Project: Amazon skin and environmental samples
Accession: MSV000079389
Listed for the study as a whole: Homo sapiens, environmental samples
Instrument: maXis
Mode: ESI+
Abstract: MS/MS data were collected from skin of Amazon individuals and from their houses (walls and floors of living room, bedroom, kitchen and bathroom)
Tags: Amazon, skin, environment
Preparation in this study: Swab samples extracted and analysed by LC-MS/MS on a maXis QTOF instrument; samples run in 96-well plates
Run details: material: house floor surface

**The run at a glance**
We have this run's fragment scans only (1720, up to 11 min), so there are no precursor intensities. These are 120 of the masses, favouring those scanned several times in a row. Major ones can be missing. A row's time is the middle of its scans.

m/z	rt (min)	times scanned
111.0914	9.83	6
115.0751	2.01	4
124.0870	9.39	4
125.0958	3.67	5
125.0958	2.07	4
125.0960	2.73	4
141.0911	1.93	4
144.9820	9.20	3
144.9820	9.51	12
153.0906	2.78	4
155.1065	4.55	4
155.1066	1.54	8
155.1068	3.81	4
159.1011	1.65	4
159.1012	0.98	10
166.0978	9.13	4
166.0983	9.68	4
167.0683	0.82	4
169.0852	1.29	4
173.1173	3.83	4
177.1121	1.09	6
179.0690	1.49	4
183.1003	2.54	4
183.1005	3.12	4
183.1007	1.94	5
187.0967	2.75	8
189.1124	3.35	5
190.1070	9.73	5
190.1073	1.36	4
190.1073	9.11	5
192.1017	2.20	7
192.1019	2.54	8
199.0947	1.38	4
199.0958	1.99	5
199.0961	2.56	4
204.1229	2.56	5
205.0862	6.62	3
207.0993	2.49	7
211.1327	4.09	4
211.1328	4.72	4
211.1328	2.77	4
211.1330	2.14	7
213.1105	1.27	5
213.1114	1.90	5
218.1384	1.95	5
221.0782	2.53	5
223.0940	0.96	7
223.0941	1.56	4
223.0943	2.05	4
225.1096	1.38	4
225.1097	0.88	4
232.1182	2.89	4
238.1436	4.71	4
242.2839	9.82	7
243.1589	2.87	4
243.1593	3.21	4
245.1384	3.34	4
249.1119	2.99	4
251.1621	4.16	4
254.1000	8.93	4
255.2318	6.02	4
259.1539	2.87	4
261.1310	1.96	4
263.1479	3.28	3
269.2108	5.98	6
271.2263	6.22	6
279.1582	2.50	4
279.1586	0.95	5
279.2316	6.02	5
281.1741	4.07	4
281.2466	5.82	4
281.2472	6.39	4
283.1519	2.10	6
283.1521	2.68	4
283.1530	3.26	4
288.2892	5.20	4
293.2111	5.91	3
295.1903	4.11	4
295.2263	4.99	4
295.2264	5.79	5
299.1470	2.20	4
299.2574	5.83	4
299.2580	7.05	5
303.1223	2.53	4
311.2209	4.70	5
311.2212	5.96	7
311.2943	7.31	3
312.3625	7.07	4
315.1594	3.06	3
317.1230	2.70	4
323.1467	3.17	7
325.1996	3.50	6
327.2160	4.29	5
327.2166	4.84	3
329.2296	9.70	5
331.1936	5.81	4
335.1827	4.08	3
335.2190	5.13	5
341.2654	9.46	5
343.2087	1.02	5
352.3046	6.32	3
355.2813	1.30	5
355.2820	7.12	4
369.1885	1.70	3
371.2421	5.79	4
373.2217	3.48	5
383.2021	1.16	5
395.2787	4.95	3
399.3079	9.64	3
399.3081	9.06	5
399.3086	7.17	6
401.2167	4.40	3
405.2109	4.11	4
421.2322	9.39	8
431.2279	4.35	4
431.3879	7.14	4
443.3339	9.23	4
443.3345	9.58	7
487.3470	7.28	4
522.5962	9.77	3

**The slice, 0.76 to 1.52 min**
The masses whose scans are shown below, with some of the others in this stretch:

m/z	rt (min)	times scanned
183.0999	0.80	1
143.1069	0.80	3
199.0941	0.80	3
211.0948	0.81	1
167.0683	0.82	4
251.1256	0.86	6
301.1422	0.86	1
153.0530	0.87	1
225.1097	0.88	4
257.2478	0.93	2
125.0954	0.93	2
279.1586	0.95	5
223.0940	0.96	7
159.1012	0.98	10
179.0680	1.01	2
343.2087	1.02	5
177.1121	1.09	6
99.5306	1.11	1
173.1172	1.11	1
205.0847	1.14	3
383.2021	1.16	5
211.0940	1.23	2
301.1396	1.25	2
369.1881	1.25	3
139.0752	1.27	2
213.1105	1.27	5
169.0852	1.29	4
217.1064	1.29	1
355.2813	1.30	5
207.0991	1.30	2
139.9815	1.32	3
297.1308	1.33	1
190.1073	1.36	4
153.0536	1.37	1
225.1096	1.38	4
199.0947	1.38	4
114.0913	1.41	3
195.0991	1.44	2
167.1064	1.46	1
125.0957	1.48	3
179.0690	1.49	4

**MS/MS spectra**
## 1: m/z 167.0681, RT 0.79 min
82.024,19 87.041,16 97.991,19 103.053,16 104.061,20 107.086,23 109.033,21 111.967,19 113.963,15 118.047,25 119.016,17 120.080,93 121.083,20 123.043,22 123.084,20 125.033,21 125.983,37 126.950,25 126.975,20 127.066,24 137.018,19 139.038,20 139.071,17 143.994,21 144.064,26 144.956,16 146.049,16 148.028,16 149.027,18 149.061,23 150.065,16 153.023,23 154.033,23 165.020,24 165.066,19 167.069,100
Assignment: No confident match or formula.

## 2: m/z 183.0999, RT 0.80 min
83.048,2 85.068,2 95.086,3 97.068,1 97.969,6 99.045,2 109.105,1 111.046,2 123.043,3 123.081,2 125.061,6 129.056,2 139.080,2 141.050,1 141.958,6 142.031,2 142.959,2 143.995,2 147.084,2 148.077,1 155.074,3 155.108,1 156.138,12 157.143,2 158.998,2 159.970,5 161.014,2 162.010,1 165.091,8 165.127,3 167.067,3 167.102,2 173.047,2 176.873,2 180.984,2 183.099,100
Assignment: Tentative composition C6H11N6O+. A better scan would help confirm this.

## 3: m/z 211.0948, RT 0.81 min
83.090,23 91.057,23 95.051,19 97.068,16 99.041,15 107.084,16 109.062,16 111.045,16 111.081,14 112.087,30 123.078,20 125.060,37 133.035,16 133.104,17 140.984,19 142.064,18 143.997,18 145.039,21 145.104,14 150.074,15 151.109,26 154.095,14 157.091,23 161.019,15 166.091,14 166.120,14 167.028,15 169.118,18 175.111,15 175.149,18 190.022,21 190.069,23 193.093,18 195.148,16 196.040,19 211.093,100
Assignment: Tentative composition C9H16NaO4+. This ion alone may not settle the call. Much of the strong signal is not assigned to this ion.

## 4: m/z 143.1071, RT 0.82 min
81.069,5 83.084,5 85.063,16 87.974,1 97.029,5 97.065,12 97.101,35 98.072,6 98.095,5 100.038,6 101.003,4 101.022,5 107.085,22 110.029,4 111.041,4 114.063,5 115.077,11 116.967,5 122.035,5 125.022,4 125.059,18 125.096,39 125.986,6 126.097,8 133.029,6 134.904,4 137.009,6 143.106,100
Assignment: The ion is C8H15O2+. A better scan would help confirm this.

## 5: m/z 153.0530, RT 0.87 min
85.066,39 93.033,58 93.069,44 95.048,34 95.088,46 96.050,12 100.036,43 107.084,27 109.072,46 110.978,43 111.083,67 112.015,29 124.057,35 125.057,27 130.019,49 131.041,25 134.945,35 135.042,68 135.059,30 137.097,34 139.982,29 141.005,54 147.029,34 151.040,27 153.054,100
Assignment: Mass differences fit H2O to 135.042, CO to 125.057. Small ions: 93.069 C7H9+, 85.066 C5H9O+.

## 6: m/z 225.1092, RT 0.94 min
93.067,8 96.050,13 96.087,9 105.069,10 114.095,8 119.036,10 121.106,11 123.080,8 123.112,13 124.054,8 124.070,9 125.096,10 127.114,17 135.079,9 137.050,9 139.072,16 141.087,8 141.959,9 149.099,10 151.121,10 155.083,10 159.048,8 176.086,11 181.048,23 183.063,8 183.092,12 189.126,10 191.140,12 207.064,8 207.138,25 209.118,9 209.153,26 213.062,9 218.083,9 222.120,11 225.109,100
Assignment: Tentative composition C10H18NaO4+. This spectrum alone may not be enough to confirm it.

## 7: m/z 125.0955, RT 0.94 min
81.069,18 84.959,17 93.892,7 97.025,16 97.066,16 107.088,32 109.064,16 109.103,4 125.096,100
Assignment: Tentative composition C8H13O+. A better scan would help confirm this.

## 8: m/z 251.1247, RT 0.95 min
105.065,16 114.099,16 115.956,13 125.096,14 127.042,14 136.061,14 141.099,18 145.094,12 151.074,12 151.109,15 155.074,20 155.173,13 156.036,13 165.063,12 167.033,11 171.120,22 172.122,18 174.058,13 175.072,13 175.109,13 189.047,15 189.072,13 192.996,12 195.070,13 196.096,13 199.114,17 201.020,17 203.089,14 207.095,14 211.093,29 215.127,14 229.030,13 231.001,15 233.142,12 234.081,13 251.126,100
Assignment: Tentative composition C12H20NaO4+. A better scan would help confirm this. Much of the strong signal is not assigned to this ion.

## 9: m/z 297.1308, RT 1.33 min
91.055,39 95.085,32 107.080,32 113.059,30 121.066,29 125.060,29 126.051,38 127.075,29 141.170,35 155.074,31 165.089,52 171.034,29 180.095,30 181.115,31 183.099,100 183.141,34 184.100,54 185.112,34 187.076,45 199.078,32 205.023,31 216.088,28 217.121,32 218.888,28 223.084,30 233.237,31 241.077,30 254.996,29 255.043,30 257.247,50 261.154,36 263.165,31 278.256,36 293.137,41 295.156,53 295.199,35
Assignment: Mass differences fit HCl to 261.154, C5H8O4 to 165.089. Small ions: 121.066 C8H9O+, 95.085 C7H11+, 91.055 C7H7+.

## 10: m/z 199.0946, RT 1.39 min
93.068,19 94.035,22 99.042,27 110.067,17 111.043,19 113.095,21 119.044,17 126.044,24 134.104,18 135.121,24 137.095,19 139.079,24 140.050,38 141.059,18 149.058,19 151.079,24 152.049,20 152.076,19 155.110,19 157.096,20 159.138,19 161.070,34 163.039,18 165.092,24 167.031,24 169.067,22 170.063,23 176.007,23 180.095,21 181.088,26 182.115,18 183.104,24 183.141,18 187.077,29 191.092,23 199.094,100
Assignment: The ion is C8H16NaO4+. This ion alone may not settle the call. Much of the strong signal is not assigned to this ion.

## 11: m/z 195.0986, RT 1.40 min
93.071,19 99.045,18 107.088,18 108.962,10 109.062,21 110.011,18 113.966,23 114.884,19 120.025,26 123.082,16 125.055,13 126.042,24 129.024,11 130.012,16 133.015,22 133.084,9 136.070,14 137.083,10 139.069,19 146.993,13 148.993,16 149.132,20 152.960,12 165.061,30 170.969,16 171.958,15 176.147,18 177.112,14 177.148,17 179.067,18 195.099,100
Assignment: Tentative composition C9H16NaO3+. This ion alone may not settle the call. Much of the strong signal is not assigned to this ion.

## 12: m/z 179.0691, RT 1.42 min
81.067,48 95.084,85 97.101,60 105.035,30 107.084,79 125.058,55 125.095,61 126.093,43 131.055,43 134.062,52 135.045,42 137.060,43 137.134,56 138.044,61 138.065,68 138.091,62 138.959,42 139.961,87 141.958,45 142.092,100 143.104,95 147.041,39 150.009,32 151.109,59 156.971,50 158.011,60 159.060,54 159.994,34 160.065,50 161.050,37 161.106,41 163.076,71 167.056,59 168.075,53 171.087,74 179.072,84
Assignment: Unassigned.

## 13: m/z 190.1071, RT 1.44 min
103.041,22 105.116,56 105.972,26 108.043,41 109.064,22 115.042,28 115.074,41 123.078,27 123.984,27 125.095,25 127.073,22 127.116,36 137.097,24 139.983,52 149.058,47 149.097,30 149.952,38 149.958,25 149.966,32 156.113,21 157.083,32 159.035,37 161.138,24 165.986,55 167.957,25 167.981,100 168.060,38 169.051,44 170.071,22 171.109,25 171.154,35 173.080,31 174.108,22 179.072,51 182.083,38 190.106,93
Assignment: Tentative composition C8H16NO4+. Much of the strong signal is not assigned to this ion.

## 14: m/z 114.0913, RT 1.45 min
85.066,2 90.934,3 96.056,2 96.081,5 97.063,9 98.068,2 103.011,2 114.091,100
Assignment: C6H12NO+; most likely C6H11NO as [M+H]+. No structure assigned.

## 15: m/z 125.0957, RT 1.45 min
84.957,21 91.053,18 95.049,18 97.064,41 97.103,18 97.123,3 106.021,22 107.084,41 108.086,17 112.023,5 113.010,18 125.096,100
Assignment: C8H13O+; most likely C8H12O as [M+H]+. No structure assigned.

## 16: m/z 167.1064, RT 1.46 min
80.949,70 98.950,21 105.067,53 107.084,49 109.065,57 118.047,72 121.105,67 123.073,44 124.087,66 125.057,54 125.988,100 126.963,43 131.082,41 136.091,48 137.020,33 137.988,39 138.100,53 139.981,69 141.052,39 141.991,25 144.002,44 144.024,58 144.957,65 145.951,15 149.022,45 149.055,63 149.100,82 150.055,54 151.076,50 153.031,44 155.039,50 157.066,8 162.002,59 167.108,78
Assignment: The ion is C10H15O2+. Much of the strong signal is not assigned to this ion.

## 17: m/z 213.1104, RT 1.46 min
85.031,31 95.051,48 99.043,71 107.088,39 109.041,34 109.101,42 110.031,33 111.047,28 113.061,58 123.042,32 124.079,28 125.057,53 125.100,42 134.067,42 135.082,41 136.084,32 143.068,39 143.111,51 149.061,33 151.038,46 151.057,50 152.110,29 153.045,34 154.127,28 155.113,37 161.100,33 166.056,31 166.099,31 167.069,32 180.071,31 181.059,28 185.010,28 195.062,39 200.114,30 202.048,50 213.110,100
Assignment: Tentative composition C9H18NaO4+. This spectrum alone may not be enough to confirm it. Much of the strong signal is not assigned to this ion.

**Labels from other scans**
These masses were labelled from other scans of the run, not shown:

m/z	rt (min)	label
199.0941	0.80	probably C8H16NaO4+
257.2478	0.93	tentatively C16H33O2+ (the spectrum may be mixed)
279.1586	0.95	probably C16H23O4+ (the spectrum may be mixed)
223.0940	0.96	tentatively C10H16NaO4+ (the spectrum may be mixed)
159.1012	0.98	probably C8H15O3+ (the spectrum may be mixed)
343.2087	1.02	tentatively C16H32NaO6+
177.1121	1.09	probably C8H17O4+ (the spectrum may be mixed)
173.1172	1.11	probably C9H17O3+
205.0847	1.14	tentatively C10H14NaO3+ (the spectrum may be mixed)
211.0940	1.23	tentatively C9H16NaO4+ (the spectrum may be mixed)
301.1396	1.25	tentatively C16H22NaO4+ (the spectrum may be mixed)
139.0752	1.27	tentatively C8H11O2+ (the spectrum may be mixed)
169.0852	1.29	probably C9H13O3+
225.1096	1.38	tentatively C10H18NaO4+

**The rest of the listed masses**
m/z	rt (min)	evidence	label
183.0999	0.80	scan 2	tentatively C6H11N6O+
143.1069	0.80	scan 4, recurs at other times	probably C8H15O2+ (perhaps background, or a peak's tail)
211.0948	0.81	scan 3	tentatively C9H16NaO4+ (the spectrum may be mixed)
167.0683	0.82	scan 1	unknown
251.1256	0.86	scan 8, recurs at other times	tentatively C12H20NaO4+ (the spectrum may be mixed) (perhaps background, or a peak's tail)
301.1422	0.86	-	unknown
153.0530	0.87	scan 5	unknown
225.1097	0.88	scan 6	tentatively C10H18NaO4+
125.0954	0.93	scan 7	tentatively C8H13O+
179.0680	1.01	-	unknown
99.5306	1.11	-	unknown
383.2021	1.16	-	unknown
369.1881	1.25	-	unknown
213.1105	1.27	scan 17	tentatively C9H18NaO4+ (the spectrum may be mixed)
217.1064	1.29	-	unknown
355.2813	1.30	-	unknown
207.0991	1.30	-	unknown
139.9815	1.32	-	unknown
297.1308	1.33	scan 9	unknown
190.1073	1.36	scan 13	tentatively C8H16NO4+ (the spectrum may be mixed)
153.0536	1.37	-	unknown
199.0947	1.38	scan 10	probably C8H16NaO4+ (the spectrum may be mixed)
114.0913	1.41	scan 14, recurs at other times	probably C6H11NO [M+H]+ (perhaps background, or a peak's tail)
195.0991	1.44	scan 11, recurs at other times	tentatively C9H16NaO3+ (the spectrum may be mixed) (perhaps background, or a peak's tail)
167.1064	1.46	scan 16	probably C10H15O2+ (the spectrum may be mixed)
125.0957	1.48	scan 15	probably C8H12O [M+H]+
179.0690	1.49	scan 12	unknown